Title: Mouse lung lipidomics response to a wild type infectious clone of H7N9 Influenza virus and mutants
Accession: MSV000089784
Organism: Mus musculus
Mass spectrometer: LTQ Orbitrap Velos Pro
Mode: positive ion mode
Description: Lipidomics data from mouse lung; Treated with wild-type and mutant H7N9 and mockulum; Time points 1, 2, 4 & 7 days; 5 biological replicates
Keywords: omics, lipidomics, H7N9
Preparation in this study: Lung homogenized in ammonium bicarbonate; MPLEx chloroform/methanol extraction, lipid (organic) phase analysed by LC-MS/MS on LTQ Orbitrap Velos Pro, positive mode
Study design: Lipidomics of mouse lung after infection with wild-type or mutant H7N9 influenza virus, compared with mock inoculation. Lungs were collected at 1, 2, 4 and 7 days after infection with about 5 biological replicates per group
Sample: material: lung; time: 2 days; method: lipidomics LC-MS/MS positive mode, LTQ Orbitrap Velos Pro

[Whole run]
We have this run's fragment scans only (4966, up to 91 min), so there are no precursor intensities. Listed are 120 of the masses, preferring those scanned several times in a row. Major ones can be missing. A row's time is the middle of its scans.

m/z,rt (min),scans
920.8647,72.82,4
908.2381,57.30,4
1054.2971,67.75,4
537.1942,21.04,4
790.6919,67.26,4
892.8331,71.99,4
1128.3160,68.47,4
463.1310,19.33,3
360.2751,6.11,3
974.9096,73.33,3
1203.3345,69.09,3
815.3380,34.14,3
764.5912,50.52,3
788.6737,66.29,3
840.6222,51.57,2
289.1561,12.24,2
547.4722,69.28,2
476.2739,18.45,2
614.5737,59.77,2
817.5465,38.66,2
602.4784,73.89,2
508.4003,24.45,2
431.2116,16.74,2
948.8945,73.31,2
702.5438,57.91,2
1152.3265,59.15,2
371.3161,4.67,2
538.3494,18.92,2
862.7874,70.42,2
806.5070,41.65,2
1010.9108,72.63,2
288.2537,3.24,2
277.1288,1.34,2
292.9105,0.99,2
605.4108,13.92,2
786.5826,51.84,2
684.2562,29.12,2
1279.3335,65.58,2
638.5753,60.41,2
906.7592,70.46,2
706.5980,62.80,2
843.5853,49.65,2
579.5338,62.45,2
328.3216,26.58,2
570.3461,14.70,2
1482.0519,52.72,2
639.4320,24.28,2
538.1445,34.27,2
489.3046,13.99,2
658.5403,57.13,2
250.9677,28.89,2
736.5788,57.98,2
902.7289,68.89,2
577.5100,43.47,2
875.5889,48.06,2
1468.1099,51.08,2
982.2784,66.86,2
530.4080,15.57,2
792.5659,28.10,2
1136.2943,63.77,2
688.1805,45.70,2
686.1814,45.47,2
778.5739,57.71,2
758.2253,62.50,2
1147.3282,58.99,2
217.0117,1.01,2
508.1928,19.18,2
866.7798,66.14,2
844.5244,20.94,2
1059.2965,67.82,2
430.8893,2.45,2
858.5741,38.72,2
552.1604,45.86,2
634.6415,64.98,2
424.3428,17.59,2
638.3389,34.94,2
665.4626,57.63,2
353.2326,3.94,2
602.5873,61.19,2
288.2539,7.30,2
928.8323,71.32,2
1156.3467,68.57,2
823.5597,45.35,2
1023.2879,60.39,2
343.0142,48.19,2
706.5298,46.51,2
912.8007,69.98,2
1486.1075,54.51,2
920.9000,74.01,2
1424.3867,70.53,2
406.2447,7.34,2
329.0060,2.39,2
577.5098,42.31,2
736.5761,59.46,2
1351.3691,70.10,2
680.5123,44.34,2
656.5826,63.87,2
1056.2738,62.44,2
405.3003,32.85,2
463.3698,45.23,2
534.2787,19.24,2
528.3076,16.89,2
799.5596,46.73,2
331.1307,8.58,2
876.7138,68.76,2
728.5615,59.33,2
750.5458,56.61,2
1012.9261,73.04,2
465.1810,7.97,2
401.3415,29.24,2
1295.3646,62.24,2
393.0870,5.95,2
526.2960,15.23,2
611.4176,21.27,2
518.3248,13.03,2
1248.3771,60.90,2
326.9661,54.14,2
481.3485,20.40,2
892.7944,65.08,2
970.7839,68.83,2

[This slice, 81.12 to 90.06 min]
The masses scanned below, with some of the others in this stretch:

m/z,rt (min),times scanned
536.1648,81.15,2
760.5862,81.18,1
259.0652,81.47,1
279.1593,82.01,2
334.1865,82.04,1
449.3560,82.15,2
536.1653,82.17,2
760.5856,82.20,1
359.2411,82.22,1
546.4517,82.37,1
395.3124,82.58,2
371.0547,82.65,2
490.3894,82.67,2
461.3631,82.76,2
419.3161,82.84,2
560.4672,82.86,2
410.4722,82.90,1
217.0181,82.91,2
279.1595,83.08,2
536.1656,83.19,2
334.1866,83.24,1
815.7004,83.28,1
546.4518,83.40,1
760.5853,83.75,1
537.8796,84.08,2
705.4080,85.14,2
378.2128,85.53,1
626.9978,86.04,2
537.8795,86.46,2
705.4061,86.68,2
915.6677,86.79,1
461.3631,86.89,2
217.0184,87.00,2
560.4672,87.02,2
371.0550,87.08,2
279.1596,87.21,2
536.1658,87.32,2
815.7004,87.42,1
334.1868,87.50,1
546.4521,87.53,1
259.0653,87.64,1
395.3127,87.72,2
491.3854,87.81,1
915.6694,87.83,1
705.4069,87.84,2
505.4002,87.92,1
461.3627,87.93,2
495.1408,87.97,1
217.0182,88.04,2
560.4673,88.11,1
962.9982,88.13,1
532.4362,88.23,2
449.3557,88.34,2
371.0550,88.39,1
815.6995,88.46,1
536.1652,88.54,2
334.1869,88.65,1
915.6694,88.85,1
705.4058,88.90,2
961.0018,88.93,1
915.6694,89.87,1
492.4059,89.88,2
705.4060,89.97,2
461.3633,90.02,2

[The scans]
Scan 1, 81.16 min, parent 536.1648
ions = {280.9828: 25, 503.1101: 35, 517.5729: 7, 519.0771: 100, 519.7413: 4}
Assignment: Likely siloxane background ion. This scan alone may not settle the call.

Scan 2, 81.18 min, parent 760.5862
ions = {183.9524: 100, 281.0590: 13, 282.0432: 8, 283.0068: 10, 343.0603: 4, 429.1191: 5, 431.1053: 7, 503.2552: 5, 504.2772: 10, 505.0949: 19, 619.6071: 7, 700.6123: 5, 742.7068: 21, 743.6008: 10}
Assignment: Best ion formula, uncertain: C42H83NO8P+. This scan alone may not settle the call. Much of the strong signal is not assigned to this ion.

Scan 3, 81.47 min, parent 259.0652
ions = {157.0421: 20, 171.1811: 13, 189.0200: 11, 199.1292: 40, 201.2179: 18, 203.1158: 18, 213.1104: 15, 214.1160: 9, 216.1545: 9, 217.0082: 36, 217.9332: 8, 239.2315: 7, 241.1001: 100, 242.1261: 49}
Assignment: Not annotated.

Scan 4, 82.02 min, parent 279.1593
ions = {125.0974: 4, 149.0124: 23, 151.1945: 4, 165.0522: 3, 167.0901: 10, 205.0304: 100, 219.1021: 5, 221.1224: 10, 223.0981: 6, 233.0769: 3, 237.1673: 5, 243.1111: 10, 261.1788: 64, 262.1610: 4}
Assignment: Ion formula C16H23O4+; adduct and structure open. This scan alone may not settle the call. Much of the strong signal is not assigned to this ion.

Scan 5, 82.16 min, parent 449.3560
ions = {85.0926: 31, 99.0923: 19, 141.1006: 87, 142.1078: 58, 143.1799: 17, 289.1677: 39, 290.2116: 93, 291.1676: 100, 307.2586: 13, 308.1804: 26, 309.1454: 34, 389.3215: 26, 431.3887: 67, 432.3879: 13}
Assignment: Fragments with one fitting formula: 143.1799 C10H23+, 99.0923 C5H11N2+.

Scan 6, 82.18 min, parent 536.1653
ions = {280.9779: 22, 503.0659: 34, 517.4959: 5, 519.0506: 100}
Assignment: Likely siloxane background ion. This scan alone may not settle the call.

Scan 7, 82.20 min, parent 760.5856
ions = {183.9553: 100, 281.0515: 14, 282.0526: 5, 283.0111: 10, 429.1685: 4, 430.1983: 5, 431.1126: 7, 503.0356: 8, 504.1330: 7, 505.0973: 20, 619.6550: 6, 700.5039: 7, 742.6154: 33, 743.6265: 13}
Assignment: Ion formula C42H83NO8P+; adduct and structure open. Likely class: Glycerophospholipids.

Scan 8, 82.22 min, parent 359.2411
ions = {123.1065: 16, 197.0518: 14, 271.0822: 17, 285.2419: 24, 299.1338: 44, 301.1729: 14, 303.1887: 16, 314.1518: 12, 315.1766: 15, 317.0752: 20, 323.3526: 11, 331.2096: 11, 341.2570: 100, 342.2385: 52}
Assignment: Precursor loses C2H4 to 331.2096, C2H2O3 to 285.2419.

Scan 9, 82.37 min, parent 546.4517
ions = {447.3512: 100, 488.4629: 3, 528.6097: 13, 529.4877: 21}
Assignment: Best ion formula, uncertain: C34H60NO4+. This scan alone may not settle the call.

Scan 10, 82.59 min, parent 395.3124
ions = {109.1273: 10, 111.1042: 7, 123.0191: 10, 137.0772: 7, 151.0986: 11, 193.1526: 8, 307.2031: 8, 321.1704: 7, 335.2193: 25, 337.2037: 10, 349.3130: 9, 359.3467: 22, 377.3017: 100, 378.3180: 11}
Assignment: Precursor loses H2O to 377.3017. Fragments with one fitting formula: 123.0191 C5H3N2O2+. Candidate ion formulas, none certain: C20H39N6O2+ 0.09.

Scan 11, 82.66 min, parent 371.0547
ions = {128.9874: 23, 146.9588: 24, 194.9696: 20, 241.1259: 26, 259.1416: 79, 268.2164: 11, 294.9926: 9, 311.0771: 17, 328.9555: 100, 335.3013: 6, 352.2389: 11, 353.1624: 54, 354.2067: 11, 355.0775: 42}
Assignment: Likely metal adduct ion. This scan alone may not settle the call.

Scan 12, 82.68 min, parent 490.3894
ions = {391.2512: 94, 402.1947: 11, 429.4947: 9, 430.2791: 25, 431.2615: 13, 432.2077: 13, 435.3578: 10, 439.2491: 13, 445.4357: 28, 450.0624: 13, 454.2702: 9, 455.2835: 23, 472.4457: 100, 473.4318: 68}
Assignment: Best ion formula, uncertain: C30H52NO4+. Much of the strong signal is not assigned to this ion.

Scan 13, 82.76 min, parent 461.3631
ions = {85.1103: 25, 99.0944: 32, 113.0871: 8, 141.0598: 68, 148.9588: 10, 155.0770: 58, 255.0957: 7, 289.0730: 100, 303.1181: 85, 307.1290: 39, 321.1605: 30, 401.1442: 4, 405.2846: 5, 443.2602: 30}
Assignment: Ion formula C29H49O4+; adduct and structure open. This scan alone may not settle the call. Much of the strong signal is not assigned to this ion.

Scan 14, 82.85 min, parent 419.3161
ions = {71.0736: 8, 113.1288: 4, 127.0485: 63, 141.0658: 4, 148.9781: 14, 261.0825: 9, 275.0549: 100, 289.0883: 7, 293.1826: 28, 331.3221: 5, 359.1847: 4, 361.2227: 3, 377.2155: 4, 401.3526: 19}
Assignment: Best ion formula, uncertain: C26H43O4+. This scan alone may not settle the call. Much of the strong signal is not assigned to this ion.

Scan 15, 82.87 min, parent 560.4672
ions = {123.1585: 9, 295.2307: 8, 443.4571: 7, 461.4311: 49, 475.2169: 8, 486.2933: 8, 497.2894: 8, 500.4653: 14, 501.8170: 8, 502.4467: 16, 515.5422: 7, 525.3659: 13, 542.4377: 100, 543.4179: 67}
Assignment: Best ion formula, uncertain: C35H62NO4+. This scan alone may not settle the call.

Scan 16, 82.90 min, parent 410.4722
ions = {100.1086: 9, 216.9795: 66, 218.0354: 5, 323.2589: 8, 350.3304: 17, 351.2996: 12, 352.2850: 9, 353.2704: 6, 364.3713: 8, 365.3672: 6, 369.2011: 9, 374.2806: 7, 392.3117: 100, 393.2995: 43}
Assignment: Best ion formula, uncertain: C28H60N+. Much of the strong signal is not assigned to this ion.

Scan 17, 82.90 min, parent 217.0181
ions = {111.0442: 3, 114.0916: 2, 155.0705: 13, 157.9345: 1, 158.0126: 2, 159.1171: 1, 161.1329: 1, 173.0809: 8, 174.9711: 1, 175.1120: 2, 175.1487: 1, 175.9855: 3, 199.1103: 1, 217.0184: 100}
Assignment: Precursor loses C3H6 to 174.9711. Fragments with one fitting formula: 111.0442 C6H7O2+.

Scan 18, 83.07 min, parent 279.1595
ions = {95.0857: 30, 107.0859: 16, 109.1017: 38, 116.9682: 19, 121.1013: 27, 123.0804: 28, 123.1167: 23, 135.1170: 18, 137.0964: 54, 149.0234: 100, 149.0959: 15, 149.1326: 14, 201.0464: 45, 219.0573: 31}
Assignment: Likely formula C16H22O4 ([M+H]+, ion C16H23O4+). Likely class: Benzene and substituted derivatives.
Annotated peaks:
  m/z 95.0857 C7H11+
  m/z 107.0859 C8H11+
  m/z 109.1017 C8H13+
  m/z 121.1013 C9H13+
  m/z 123.0804 C8H11O+
  m/z 123.1167 C9H15+
  m/z 135.1170 C10H15+
  m/z 137.0964 C9H13O+
  m/z 149.0234 C8H5O3+
  m/z 149.0959 C10H13O+
  m/z 149.1326 C11H17+

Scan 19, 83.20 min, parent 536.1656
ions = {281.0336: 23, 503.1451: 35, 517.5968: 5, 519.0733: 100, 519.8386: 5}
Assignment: Likely siloxane background ion. This scan alone may not settle the call.

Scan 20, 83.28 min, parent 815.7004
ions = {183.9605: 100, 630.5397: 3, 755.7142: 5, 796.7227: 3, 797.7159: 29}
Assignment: Best ion formula, uncertain: C47H96N2O6P+. Much of the strong signal is not assigned to this ion.

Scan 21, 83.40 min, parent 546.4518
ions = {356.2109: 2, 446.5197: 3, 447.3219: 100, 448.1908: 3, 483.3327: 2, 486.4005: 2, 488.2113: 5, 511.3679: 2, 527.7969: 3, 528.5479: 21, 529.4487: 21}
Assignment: Best ion formula, uncertain: C34H60NO4+. This scan alone may not settle the call. Much of the strong signal is not assigned to this ion.

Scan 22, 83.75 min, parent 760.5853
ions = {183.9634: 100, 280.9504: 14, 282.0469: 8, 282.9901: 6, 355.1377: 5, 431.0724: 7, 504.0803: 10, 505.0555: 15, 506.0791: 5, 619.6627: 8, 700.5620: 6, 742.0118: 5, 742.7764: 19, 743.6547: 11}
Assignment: Ion formula C42H83NO8P+; adduct and structure open.

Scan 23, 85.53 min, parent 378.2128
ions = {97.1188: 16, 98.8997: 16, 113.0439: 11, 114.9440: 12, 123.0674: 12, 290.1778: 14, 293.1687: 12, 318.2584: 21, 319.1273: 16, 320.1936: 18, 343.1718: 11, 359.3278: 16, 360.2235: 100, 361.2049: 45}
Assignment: No confident match or formula.

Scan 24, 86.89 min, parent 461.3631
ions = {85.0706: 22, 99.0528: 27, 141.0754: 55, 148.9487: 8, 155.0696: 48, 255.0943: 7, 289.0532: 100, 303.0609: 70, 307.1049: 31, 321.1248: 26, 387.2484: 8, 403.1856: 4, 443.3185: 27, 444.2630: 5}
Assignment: Ion formula C29H49O4+; adduct and structure open. This scan alone may not settle the call. Much of the strong signal is not assigned to this ion.

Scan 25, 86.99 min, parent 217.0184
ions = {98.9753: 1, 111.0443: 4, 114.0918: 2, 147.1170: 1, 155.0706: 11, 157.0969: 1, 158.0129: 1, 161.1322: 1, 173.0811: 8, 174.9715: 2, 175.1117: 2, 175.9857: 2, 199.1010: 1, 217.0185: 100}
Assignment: Precursor loses C3H6 to 174.9715. Fragments with one fitting formula: 111.0443 C6H7O2+.

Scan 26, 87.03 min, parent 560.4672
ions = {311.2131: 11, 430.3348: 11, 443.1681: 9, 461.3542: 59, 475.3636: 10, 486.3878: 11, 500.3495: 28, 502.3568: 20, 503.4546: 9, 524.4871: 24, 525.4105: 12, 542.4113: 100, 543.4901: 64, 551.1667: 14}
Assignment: Best ion formula, uncertain: C35H62NO4+. This scan alone may not settle the call.

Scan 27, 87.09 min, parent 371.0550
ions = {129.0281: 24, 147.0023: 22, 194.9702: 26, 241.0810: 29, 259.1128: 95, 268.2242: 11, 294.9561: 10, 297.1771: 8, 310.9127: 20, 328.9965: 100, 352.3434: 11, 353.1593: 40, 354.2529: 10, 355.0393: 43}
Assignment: Likely metal adduct ion. This scan alone may not settle the call.

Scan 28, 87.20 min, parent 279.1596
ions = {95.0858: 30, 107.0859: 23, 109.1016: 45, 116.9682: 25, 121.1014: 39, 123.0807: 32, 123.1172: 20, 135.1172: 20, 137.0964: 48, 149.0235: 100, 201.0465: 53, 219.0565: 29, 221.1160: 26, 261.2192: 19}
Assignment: Likely formula C16H22O4 ([M+H]+, ion C16H23O4+). Likely class: Benzene and substituted derivatives.
Structure candidates for C16H22O4 [M+H]+, most likely first:
  20% Dibutyl phthalate, CCCCOC(=O)c1ccccc1C(=O)OCCCC
  7% Diisobutyl phthalate, CC(C)COC(=O)c1ccccc1C(=O)OCC(C)C
  4% MEHP, CCCCC(CC)COC(=O)c1ccccc1C(=O)O
  3% Octyl hydrogen phthalate, CCCCCCCCOC(=O)c1ccccc1C(=O)O
  66% none of these
Annotated peaks:
  m/z 95.0858 C7H11+
  m/z 107.0859 C8H11+
  m/z 109.1016 C8H13+
  m/z 121.1014 C9H13+
  m/z 123.0807 C8H11O+
  m/z 123.1172 C9H15+
  m/z 135.1172 C10H15+
  m/z 137.0964 C9H13O+
  m/z 149.0235 C8H5O3+

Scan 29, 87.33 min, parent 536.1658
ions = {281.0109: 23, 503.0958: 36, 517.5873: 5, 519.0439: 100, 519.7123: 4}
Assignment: Likely siloxane background ion. This scan alone may not settle the call.

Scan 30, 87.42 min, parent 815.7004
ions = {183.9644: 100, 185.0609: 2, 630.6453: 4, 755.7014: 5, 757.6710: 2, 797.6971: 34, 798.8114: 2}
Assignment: Ion formula C47H96N2O6P+; adduct and structure open. This scan alone may not settle the call. Much of the strong signal is not assigned to this ion.

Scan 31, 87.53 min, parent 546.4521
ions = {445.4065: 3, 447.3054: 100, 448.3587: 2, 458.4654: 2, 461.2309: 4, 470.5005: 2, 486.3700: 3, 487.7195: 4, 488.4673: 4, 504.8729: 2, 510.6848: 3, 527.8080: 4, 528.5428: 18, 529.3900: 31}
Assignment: Best ion formula, uncertain: C34H60NO4+. This scan alone may not settle the call. Much of the strong signal is not assigned to this ion.

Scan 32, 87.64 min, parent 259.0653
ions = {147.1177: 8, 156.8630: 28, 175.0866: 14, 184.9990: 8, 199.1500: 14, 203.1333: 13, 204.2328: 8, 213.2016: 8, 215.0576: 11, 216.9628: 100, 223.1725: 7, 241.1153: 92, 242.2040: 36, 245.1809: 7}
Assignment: No annotation.

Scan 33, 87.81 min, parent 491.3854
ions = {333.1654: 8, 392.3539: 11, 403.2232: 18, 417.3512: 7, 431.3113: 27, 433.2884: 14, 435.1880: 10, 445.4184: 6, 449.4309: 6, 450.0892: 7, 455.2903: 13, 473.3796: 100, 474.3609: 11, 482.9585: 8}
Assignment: Best ion formula, uncertain: C29H51N2O4+. This scan alone may not settle the call.

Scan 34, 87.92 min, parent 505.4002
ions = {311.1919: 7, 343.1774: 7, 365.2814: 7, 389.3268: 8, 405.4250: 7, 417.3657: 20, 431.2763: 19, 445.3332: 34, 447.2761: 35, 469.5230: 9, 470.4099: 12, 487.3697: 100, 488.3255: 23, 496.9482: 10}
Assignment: Best ion formula, uncertain: C30H53N2O4+. This scan alone may not settle the call.

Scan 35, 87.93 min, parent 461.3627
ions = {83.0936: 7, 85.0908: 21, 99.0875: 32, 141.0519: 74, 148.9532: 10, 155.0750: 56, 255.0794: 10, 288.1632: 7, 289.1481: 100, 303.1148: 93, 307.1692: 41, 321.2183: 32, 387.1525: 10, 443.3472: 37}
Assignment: Best ion formula, uncertain: C29H49O4+. This scan alone may not settle the call. Much of the strong signal is not assigned to this ion.

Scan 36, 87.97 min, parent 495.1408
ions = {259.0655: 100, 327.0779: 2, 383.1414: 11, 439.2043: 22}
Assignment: Candidate ion formulas, none certain: C23H28O10P+ 0.12.

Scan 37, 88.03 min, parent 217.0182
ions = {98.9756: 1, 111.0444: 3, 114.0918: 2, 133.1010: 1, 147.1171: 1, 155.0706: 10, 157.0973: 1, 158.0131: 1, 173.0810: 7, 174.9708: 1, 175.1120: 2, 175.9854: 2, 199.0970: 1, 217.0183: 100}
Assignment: Precursor loses C3H6 to 174.9708. Fragments with one fitting formula: 111.0444 C6H7O2+.

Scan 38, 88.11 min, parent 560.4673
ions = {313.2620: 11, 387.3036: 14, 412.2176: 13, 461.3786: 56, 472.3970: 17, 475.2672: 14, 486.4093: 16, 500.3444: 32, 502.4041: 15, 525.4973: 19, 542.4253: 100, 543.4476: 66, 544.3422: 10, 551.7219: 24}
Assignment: Best ion formula, uncertain: C35H62NO4+.

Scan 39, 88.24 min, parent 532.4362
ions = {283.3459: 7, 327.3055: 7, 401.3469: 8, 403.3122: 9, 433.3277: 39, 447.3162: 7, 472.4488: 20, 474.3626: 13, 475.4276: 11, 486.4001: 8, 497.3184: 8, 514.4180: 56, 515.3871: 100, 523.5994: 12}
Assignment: Best ion formula, uncertain: C33H58NO4+.

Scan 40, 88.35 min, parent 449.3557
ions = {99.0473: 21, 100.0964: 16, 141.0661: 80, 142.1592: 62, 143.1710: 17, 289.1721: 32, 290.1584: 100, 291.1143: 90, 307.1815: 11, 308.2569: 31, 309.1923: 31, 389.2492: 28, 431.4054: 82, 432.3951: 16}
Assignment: Fragments with one fitting formula: 142.1592 C9H20N+, 141.0661 C6H9N2O2+.

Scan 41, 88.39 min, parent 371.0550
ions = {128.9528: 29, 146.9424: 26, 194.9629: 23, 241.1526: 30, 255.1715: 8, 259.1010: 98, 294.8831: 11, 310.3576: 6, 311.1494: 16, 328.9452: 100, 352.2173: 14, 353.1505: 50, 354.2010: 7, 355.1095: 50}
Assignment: Likely metal adduct ion. This scan alone may not settle the call.

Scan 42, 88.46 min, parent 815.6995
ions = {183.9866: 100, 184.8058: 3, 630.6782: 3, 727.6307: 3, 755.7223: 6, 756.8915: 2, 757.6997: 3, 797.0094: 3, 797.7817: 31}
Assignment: Best ion formula, uncertain: C47H96N2O6P+.

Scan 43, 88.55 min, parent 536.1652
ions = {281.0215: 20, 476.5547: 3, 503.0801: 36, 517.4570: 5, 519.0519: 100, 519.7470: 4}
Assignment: Likely siloxane background ion. This scan alone may not settle the call.

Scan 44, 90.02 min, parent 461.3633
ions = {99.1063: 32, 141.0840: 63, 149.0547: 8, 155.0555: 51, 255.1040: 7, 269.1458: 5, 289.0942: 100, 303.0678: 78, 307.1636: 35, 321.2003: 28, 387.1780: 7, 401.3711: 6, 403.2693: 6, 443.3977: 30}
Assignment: Best ion formula, uncertain: C29H49O4+. This scan alone may not settle the call. Much of the strong signal is not assigned to this ion.

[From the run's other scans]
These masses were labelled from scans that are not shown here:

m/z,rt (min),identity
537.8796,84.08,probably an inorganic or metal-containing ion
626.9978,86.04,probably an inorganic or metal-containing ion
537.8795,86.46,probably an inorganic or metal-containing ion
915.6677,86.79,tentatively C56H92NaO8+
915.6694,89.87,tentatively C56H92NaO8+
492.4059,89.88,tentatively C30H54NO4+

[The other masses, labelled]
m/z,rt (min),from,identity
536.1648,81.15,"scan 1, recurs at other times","probably a siloxane background ion (perhaps background, or a peak's tail)"
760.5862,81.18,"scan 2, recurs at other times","tentatively C42H83NO8P+ (the spectrum may be mixed) (perhaps background, or a peak's tail)"
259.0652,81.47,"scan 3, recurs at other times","unassigned (perhaps background, or a peak's tail)"
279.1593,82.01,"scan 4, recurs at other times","probably C16H23O4+ (the spectrum may be mixed) (perhaps background, or a peak's tail)"
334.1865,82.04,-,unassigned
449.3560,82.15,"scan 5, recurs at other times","unassigned (perhaps background, or a peak's tail)"
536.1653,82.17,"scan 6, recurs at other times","probably a siloxane background ion (perhaps background, or a peak's tail)"
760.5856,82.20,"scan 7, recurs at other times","C42H83NO8P+ (perhaps background, or a peak's tail)"
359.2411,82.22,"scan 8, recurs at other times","unassigned (perhaps background, or a peak's tail)"
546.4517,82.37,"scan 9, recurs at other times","tentatively C34H60NO4+ (perhaps background, or a peak's tail)"
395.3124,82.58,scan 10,unassigned
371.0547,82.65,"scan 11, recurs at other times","probably a metal adduct ion (perhaps background, or a peak's tail)"
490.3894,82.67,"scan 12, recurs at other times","tentatively C30H52NO4+ (the spectrum may be mixed) (perhaps background, or a peak's tail)"
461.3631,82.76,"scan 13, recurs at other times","probably C29H49O4+ (the spectrum may be mixed) (perhaps background, or a peak's tail)"
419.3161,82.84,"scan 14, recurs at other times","tentatively C26H43O4+ (the spectrum may be mixed) (perhaps background, or a peak's tail)"
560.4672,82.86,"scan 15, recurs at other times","tentatively C35H62NO4+ (perhaps background, or a peak's tail)"
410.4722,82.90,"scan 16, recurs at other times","tentatively C28H60N+ (the spectrum may be mixed) (perhaps background, or a peak's tail)"
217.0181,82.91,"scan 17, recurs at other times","unassigned (perhaps background, or a peak's tail)"
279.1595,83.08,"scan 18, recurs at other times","probably C16H22O4 [M+H]+ (perhaps background, or a peak's tail)"
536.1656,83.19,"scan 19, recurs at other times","probably a siloxane background ion (perhaps background, or a peak's tail)"
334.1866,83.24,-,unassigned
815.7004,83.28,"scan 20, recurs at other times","tentatively C47H96N2O6P+ (the spectrum may be mixed) (perhaps background, or a peak's tail)"
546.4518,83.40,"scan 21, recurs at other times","tentatively C34H60NO4+ (the spectrum may be mixed) (perhaps background, or a peak's tail)"
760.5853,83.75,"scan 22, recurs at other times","probably C42H83NO8P+ (perhaps background, or a peak's tail)"
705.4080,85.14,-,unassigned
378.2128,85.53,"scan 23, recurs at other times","unassigned (perhaps background, or a peak's tail)"
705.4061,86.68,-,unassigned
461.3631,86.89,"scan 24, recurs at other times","probably C29H49O4+ (the spectrum may be mixed) (perhaps background, or a peak's tail)"
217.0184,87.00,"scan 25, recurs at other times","unassigned (perhaps background, or a peak's tail)"
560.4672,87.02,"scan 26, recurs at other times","tentatively C35H62NO4+ (perhaps background, or a peak's tail)"
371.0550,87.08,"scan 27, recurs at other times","probably a metal adduct ion (perhaps background, or a peak's tail)"
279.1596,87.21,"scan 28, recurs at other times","probably C16H22O4 [M+H]+ (perhaps background, or a peak's tail)"
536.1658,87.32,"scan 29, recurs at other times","probably a siloxane background ion (perhaps background, or a peak's tail)"
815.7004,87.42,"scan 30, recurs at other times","probably C47H96N2O6P+ (the spectrum may be mixed) (perhaps background, or a peak's tail)"
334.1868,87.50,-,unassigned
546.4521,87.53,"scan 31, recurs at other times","tentatively C34H60NO4+ (the spectrum may be mixed) (perhaps background, or a peak's tail)"
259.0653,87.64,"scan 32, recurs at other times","unassigned (perhaps background, or a peak's tail)"
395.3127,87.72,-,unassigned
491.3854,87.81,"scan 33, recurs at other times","tentatively C29H51N2O4+ (perhaps background, or a peak's tail)"
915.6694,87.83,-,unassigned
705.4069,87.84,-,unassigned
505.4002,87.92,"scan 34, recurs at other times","tentatively C30H53N2O4+ (perhaps background, or a peak's tail)"
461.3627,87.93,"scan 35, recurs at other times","tentatively C29H49O4+ (the spectrum may be mixed) (perhaps background, or a peak's tail)"
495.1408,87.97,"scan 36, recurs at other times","unassigned (perhaps background, or a peak's tail)"
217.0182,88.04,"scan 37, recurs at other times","unassigned (perhaps background, or a peak's tail)"
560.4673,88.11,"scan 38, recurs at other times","tentatively C35H62NO4+ (perhaps background, or a peak's tail)"
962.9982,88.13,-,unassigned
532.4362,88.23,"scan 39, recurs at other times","tentatively C33H58NO4+ (perhaps background, or a peak's tail)"
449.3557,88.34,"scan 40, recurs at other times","unassigned (perhaps background, or a peak's tail)"
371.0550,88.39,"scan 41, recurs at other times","probably a metal adduct ion (perhaps background, or a peak's tail)"
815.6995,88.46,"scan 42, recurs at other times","tentatively C47H96N2O6P+ (perhaps background, or a peak's tail)"
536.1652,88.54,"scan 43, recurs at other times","probably a siloxane background ion (perhaps background, or a peak's tail)"
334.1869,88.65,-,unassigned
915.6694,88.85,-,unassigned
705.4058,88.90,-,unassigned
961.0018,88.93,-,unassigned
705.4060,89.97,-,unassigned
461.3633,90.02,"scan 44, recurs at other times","tentatively C29H49O4+ (the spectrum may be mixed) (perhaps background, or a peak's tail)"